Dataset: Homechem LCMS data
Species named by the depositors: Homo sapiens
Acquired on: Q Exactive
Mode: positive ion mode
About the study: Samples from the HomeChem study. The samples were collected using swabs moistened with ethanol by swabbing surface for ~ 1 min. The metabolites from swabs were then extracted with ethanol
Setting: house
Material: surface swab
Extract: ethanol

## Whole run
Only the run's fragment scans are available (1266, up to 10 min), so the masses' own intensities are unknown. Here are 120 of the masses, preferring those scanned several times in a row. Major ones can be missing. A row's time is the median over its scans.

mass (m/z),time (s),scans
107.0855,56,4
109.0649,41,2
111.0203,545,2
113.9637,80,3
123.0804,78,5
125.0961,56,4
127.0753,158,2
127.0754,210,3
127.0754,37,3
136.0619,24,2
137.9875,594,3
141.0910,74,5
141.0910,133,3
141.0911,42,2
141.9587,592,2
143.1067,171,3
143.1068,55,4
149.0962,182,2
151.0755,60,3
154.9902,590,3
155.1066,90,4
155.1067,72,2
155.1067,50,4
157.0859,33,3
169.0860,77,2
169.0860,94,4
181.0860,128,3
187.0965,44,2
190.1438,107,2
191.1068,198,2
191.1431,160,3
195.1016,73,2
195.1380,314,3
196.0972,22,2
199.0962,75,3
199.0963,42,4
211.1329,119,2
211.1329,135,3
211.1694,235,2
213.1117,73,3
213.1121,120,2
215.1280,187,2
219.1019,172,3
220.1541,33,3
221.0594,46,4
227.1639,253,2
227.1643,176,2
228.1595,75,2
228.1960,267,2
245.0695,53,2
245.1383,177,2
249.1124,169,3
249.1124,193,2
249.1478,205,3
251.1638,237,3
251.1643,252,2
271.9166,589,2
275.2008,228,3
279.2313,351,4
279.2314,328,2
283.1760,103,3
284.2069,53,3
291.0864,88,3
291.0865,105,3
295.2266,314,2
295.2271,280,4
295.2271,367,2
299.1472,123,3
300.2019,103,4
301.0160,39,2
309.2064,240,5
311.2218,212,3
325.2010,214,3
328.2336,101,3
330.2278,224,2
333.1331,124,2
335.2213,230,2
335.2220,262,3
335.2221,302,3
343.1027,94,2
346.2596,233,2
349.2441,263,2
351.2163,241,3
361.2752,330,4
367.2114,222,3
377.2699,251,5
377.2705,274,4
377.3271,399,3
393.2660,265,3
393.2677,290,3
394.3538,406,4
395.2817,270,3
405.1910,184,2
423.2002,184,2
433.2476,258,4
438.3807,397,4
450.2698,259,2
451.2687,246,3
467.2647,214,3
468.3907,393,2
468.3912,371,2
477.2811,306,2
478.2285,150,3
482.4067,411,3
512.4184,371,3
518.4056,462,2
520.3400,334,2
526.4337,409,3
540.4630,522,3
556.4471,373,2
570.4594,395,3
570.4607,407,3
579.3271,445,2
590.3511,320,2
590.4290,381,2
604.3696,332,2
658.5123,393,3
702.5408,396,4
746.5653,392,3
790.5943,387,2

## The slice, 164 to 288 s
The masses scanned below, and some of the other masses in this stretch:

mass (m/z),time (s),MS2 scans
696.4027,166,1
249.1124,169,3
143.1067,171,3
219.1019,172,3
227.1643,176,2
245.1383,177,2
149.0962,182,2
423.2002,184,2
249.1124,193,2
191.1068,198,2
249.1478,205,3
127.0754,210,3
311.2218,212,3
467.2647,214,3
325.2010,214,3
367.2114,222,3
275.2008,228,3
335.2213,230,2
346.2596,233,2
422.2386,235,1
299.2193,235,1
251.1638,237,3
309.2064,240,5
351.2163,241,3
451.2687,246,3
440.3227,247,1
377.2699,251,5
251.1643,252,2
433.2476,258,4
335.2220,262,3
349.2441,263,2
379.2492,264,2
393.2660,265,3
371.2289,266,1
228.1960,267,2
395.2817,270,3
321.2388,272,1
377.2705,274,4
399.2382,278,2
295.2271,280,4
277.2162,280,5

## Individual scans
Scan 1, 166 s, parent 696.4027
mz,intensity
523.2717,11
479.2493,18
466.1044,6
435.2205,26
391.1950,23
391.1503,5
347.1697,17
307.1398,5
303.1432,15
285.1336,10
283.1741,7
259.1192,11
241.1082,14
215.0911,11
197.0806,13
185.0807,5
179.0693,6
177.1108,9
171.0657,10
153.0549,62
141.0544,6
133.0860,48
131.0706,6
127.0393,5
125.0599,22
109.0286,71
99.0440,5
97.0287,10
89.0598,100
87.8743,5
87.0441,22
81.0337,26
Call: Small ions: 153.0549 C8H9O3+, 141.0544 C7H9O3+, 133.0860 C6H13O3+, 131.0706 C6H11O3+, 127.0393 C6H7O3+, 125.0599 C7H9O2+, 109.0286 C6H5O2+, 97.0287 C5H5O2+, 89.0598 C4H9O2+, 87.0441 C4H7O2+, 81.0337 C5H5O+. Often a marker: 133.0860 (polyethylene glycol unit), 89.0598 (polyethylene glycol unit); isomers are possible. No formula scored well. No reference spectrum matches.

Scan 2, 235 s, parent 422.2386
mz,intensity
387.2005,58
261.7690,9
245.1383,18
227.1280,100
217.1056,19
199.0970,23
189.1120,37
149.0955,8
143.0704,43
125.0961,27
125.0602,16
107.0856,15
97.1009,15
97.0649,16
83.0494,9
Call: Tentative composition C19H36NO9+.
Peak formulas, by exact mass: m/z 387.2005 C19H31O8+; m/z 245.1383 C12H21O5+; m/z 227.1280 C12H19O4+; m/z 199.0970 C10H15O4+; m/z 189.1120 C9H17O4+; m/z 149.0955 C10H13O+; m/z 143.0704 C7H11O3+; m/z 125.0961 C8H13O+; m/z 125.0602 C7H9O2+; m/z 107.0856 C8H11+; m/z 97.1009 C7H13+; m/z 97.0649 C6H9O+; m/z 83.0494 C5H7O+

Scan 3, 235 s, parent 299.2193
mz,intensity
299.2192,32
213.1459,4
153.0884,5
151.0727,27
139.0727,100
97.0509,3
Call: Ion C13H27N6O2+, likely [M+H]+ of C13H26N6O2; structure open. Confidence 0.98. Class: Triazines.
Chance of each structure for C13H26N6O2 [M+H]+: 2-N,4-N-bis(butoxymethyl)-1,3,5-triazine-2,4,6-triamine, CCCCOCNc1nc(N)nc(NCOCCCC)n1: 0.42; 2-N,2-N-bis(butoxymethyl)-1,3,5-triazine-2,4,6-triamine, CCCCOCN(COCCCC)c1nc(N)nc(N)n1: 0.22; something else: 0.36

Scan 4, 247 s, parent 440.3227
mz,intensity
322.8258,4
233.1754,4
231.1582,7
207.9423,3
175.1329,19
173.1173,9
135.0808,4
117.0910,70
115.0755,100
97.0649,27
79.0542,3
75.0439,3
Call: Ion C21H46NO8+, likely [M+NH4]+ of C21H42O8; structure open. Confidence 0.98. Class: Organooxygen compounds.
Chance of each structure for C21H42O8 [M+NH4]+: CC(O)COC(C)COC(C)COC(C)COC(C)COC(C)COCC1CO1 (in silico): 0.13; something else: 0.87
Peak formulas, by exact mass: m/z 175.1329 C9H19O3+; m/z 173.1173 C9H17O3+; m/z 135.0808 C9H11O+; m/z 117.0910 C6H13O2+; m/z 115.0755 C6H11O2+; m/z 97.0649 C6H9O+

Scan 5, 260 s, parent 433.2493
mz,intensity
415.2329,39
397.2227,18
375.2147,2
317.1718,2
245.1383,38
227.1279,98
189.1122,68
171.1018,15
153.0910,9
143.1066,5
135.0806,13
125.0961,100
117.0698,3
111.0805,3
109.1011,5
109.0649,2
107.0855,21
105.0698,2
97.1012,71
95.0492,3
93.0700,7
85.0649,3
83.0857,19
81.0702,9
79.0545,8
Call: Reads as magnesium adduct ion (MgC18H39N3O5S+). Confidence 0.54.

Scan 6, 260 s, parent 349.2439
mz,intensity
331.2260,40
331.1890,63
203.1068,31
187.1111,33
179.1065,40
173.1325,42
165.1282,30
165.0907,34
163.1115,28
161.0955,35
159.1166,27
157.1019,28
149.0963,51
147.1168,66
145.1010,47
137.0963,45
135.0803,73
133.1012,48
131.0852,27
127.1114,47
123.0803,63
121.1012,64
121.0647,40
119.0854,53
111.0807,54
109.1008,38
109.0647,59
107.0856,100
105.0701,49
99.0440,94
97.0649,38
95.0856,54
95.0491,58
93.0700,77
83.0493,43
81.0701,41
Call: Small ions: 149.0963 C10H13O+, 147.1168 C11H15+, 145.1010 C11H13+, 137.0963 C9H13O+, 135.0803 C9H11O+, 133.1012 C10H13+, 131.0852 C10H11+, 123.0803 C8H11O+, 121.1012 C9H13+, 121.0647 C8H9O+, 119.0854 C9H11+, 111.0807 C7H11O+, 109.1008 C8H13+, 109.0647 C7H9O+, 107.0856 C8H11+, 105.0701 C8H9+, 99.0440 C5H7O2+, 97.0649 C6H9O+, 95.0856 C7H11+, 95.0491 C6H7O+, 93.0700 C7H9+, 83.0493 C5H7O+, 81.0701 C6H9+. No formula scored well. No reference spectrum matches.

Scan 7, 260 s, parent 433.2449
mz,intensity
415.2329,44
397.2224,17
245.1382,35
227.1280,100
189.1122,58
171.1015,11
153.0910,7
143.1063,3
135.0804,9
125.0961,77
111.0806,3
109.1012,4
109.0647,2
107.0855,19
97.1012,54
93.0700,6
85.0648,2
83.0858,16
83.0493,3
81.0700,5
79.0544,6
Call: Reads as magnesium adduct ion (MgC18H39N3O5S+). Confidence 0.54.

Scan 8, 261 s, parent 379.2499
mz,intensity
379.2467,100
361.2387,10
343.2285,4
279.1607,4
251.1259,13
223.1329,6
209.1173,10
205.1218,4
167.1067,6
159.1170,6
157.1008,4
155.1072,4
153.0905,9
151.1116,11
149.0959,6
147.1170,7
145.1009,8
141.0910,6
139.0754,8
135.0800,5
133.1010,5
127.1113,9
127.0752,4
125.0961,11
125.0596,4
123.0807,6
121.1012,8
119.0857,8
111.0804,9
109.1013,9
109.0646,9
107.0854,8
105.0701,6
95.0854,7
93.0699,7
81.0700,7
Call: Ion C22H35O5+, likely [M+H]+ of C22H34O5; structure open. Confidence 0.79.
Peak formulas, by exact mass: m/z 379.2467 C22H35O5+ (precursor); m/z 361.2387 C22H33O4+; m/z 223.1329 C13H19O3+; m/z 209.1173 C12H17O3+; m/z 205.1218 C13H17O2+; m/z 167.1067 C10H15O2+; m/z 159.1170 C12H15+; m/z 157.1008 C12H13+; m/z 155.1072 C9H15O2+; m/z 153.0905 C9H13O2+; m/z 151.1116 C10H15O+; m/z 149.0959 C10H13O+; m/z 147.1170 C11H15+; m/z 145.1009 C11H13+; m/z 141.0910 C8H13O2+; m/z 139.0754 C8H11O2+; m/z 135.0800 C9H11O+; m/z 133.1010 C10H13+; m/z 127.1113 C8H15O+; m/z 127.0752 C7H11O2+; m/z 125.0961 C8H13O+; m/z 125.0596 C7H9O2+; m/z 123.0807 C8H11O+; m/z 121.1012 C9H13+; m/z 119.0857 C9H11+; m/z 111.0804 C7H11O+; m/z 109.1013 C8H13+; m/z 109.0646 C7H9O+; m/z 107.0854 C8H11+; m/z 105.0701 C8H9+; m/z 95.0854 C7H11+; m/z 93.0699 C7H9+; m/z 81.0700 C6H9+

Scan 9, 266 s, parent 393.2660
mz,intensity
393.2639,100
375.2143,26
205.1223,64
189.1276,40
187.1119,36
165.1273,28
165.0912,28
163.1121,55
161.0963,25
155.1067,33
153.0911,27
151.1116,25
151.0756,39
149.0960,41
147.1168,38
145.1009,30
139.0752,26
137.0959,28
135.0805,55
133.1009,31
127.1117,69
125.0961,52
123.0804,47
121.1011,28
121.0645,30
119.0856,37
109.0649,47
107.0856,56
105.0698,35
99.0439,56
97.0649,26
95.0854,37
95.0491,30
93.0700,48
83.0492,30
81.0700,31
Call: Tentative composition C23H37O5+. Confidence 0.78.
Peak formulas, by exact mass: m/z 393.2639 C23H37O5+ (precursor); m/z 205.1223 C13H17O2+; m/z 189.1276 C13H17O+; m/z 187.1119 C13H15O+; m/z 165.1273 C11H17O+; m/z 165.0912 C10H13O2+; m/z 163.1121 C11H15O+; m/z 161.0963 C11H13O+; m/z 155.1067 C9H15O2+; m/z 153.0911 C9H13O2+; m/z 151.1116 C10H15O+; m/z 151.0756 C9H11O2+; m/z 149.0960 C10H13O+; m/z 147.1168 C11H15+; m/z 145.1009 C11H13+; m/z 139.0752 C8H11O2+; m/z 137.0959 C9H13O+; m/z 135.0805 C9H11O+; m/z 133.1009 C10H13+; m/z 127.1117 C8H15O+; m/z 125.0961 C8H13O+; m/z 123.0804 C8H11O+; m/z 121.1011 C9H13+; m/z 121.0645 C8H9O+; m/z 119.0856 C9H11+; m/z 109.0649 C7H9O+; m/z 107.0856 C8H11+; m/z 105.0698 C8H9+; m/z 99.0439 C5H7O2+; m/z 97.0649 C6H9O+; m/z 95.0854 C7H11+; m/z 95.0491 C6H7O+; m/z 93.0700 C7H9+; m/z 83.0492 C5H7O+; m/z 81.0700 C6H9+

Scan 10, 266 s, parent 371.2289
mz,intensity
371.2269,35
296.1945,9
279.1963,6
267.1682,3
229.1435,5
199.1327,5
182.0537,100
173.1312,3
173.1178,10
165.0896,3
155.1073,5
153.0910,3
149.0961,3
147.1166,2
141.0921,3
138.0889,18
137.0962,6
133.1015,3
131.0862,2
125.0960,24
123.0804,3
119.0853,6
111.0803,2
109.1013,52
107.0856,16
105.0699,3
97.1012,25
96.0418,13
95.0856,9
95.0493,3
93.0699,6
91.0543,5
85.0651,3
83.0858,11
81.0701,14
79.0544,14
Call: Small ions: 155.1073 C9H15O2+, 137.0962 C9H13O+, 125.0960 C8H13O+, 119.0853 C9H11+, 109.1013 C8H13+, 107.0856 C8H11+, 97.1012 C7H13+, 95.0856 C7H11+, 93.0699 C7H9+, 83.0858 C6H11+, 81.0701 C6H9+, 79.0544 C6H7+. No formula scored well. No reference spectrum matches.

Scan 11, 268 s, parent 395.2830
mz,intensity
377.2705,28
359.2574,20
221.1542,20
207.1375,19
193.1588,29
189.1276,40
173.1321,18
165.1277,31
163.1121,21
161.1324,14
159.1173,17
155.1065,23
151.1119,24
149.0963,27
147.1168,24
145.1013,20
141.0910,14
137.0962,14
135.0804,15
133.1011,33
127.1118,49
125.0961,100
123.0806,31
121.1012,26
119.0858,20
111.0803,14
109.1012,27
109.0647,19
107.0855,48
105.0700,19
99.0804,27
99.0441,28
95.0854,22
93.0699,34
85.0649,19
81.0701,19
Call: Small ions: 173.1321 C13H17+, 165.1277 C11H17O+, 163.1121 C11H15O+, 161.1324 C12H17+, 159.1173 C12H15+, 155.1065 C9H15O2+, 151.1119 C10H15O+, 149.0963 C10H13O+, 147.1168 C11H15+, 145.1013 C11H13+, 141.0910 C8H13O2+, 137.0962 C9H13O+, 135.0804 C9H11O+, 133.1011 C10H13+, 127.1118 C8H15O+, 125.0961 C8H13O+, 123.0806 C8H11O+, 121.1012 C9H13+, 119.0858 C9H11+, 111.0803 C7H11O+, 109.1012 C8H13+, 109.0647 C7H9O+, 107.0855 C8H11+, 105.0700 C8H9+, 99.0804 C6H11O+, 99.0441 C5H7O2+, 95.0854 C7H11+, 93.0699 C7H9+, 85.0649 C5H9O+, 81.0701 C6H9+. Candidate ion formulas, none certain: C20H43O5S+ 0.24. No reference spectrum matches.

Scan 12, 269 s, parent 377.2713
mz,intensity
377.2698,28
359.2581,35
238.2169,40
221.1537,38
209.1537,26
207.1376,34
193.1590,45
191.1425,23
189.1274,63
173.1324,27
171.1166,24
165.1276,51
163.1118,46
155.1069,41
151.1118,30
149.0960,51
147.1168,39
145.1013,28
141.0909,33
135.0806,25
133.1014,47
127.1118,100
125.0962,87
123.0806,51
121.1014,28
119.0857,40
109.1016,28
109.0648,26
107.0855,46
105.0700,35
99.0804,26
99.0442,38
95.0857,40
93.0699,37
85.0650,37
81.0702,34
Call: Small ions: 173.1324 C13H17+, 171.1166 C13H15+, 165.1276 C11H17O+, 163.1118 C11H15O+, 155.1069 C9H15O2+, 151.1118 C10H15O+, 149.0960 C10H13O+, 147.1168 C11H15+, 145.1013 C11H13+, 141.0909 C8H13O2+, 135.0806 C9H11O+, 133.1014 C10H13+, 127.1118 C8H15O+, 125.0962 C8H13O+, 123.0806 C8H11O+, 121.1014 C9H13+, 119.0857 C9H11+, 109.1016 C8H13+, 109.0648 C7H9O+, 107.0855 C8H11+, 105.0700 C8H9+, 99.0804 C6H11O+, 99.0442 C5H7O2+, 95.0857 C7H11+, 93.0699 C7H9+, 85.0650 C5H9O+, 81.0702 C6H9+. Candidate ion formulas, none certain: C20H41O4S+ 0.20. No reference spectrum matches.

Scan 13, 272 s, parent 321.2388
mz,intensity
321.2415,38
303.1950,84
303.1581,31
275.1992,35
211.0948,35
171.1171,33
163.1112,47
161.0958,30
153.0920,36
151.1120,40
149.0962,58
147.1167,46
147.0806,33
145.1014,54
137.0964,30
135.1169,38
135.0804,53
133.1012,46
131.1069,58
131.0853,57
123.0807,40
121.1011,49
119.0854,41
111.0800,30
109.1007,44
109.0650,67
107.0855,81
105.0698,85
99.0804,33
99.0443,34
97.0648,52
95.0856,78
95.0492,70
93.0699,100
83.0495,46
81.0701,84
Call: Small ions: 131.1069 C7H15O2+, 121.1011 C9H13+, 119.0854 C9H11+, 109.1007 C8H13+, 109.0650 C7H9O+, 107.0855 C8H11+, 105.0698 C8H9+, 99.0804 C6H11O+, 99.0443 C5H7O2+, 97.0648 C6H9O+, 95.0856 C7H11+, 95.0492 C6H7O+, 93.0699 C7H9+, 83.0495 C5H7O+, 81.0701 C6H9+. Candidate ion formulas, none certain: C15H33N2O5+ 0.42. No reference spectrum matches.

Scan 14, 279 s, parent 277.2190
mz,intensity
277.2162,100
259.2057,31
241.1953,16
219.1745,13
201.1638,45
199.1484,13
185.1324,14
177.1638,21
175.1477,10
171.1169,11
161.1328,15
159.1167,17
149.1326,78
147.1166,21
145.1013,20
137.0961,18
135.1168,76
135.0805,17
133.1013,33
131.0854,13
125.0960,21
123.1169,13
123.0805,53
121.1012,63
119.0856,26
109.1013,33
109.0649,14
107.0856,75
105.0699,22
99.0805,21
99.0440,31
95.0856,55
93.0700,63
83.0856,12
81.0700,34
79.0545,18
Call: Tentative composition C18H29O2+. Confidence 0.80.
Peak formulas, by exact mass: m/z 277.2162 C18H29O2+ (precursor); m/z 259.2057 C18H27O+; m/z 241.1953 C18H25+; m/z 219.1745 C15H23O+; m/z 201.1638 C15H21+; m/z 199.1484 C15H19+; m/z 177.1638 C13H21+; m/z 175.1477 C13H19+; m/z 161.1328 C12H17+; m/z 159.1167 C12H15+; m/z 149.1326 C11H17+; m/z 147.1166 C11H15+; m/z 145.1013 C11H13+; m/z 137.0961 C9H13O+; m/z 135.1168 C10H15+; m/z 135.0805 C9H11O+; m/z 133.1013 C10H13+; m/z 131.0854 C10H11+; m/z 125.0960 C8H13O+; m/z 123.1169 C9H15+; m/z 123.0805 C8H11O+; m/z 121.1012 C9H13+; m/z 119.0856 C9H11+; m/z 109.1013 C8H13+; m/z 109.0649 C7H9O+; m/z 107.0856 C8H11+; m/z 105.0699 C8H9+; m/z 99.0805 C6H11O+; m/z 99.0440 C5H7O2+; m/z 95.0856 C7H11+; m/z 93.0700 C7H9+; m/z 83.0856 C6H11+; m/z 81.0700 C6H9+; m/z 79.0545 C6H7+

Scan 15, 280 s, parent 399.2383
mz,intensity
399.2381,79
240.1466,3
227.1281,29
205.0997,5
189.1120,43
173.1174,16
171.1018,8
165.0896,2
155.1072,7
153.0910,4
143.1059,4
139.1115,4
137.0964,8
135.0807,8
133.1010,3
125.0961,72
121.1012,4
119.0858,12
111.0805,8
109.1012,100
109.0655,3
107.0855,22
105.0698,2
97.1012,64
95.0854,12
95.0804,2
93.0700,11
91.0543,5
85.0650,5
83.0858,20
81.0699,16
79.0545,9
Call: Ion C21H35O7+, likely [M+H]+ of C21H34O7; structure open. Confidence 0.74.
Peak formulas, by exact mass: m/z 399.2381 C21H35O7+ (precursor); m/z 227.1281 C12H19O4+; m/z 189.1120 C9H17O4+; m/z 173.1174 C9H17O3+; m/z 171.1018 C9H15O3+; m/z 155.1072 C9H15O2+; m/z 153.0910 C9H13O2+; m/z 143.1059 C8H15O2+; m/z 137.0964 C9H13O+; m/z 135.0807 C9H11O+; m/z 125.0961 C8H13O+; m/z 121.1012 C9H13+; m/z 119.0858 C9H11+; m/z 111.0805 C7H11O+; m/z 109.1012 C8H13+; m/z 107.0855 C8H11+; m/z 97.1012 C7H13+; m/z 95.0854 C7H11+; m/z 93.0700 C7H9+; m/z 91.0543 C7H7+; m/z 85.0650 C5H9O+; m/z 83.0858 C6H11+; m/z 81.0699 C6H9+; m/z 79.0545 C6H7+

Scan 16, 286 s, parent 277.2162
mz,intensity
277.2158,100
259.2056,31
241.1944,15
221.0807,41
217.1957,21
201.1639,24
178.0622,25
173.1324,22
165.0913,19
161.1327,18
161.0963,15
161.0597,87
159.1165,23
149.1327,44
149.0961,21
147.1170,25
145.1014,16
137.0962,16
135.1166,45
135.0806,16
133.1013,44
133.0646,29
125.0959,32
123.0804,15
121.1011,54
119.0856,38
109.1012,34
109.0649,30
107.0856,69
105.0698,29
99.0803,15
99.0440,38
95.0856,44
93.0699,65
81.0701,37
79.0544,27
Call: The ion is C18H29O2+. Confidence 1.00.
Peak formulas, by exact mass: m/z 277.2158 C18H29O2+ (precursor); m/z 259.2056 C18H27O+; m/z 241.1944 C18H25+; m/z 217.1957 C16H25+; m/z 201.1639 C15H21+; m/z 173.1324 C13H17+; m/z 165.0913 C10H13O2+; m/z 161.1327 C12H17+; m/z 161.0963 C11H13O+; m/z 159.1165 C12H15+; m/z 149.1327 C11H17+; m/z 149.0961 C10H13O+; m/z 147.1170 C11H15+; m/z 145.1014 C11H13+; m/z 137.0962 C9H13O+; m/z 135.1166 C10H15+; m/z 135.0806 C9H11O+; m/z 133.1013 C10H13+; m/z 133.0646 C9H9O+; m/z 125.0959 C8H13O+; m/z 123.0804 C8H11O+; m/z 121.1011 C9H13+; m/z 119.0856 C9H11+; m/z 109.1012 C8H13+; m/z 109.0649 C7H9O+; m/z 107.0856 C8H11+; m/z 105.0698 C8H9+; m/z 99.0803 C6H11O+; m/z 99.0440 C5H7O2+; m/z 95.0856 C7H11+; m/z 93.0699 C7H9+; m/z 81.0701 C6H9+; m/z 79.0544 C6H7+

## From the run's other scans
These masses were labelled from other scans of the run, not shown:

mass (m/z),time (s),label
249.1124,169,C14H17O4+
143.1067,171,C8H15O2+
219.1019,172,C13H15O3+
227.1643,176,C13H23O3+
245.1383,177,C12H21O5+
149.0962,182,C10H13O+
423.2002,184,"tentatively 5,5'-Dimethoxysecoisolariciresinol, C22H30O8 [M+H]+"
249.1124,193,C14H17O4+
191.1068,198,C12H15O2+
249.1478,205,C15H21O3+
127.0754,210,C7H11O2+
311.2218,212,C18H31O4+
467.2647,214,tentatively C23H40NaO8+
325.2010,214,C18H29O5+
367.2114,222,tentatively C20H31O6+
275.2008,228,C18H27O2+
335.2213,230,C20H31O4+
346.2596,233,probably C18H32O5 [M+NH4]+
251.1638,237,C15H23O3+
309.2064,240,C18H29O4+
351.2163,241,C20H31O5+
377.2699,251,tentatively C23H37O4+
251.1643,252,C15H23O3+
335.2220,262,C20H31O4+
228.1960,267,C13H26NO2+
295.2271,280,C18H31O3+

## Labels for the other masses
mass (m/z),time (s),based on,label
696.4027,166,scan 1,not assigned
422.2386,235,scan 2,tentatively C19H36NO9+
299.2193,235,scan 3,probably C13H26N6O2 [M+H]+
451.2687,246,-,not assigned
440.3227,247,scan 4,probably C21H42O8 [M+NH4]+
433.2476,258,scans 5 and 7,probably a magnesium adduct ion
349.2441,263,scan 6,not assigned
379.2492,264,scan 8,probably C22H34O5 [M+H]+
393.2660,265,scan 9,tentatively C23H37O5+
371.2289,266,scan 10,not assigned
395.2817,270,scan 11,not assigned
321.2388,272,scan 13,not assigned
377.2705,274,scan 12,not assigned
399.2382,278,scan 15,probably C21H34O7 [M+H]+
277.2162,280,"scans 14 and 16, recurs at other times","tentatively C18H29O2+ (perhaps background, or a peak's tail)"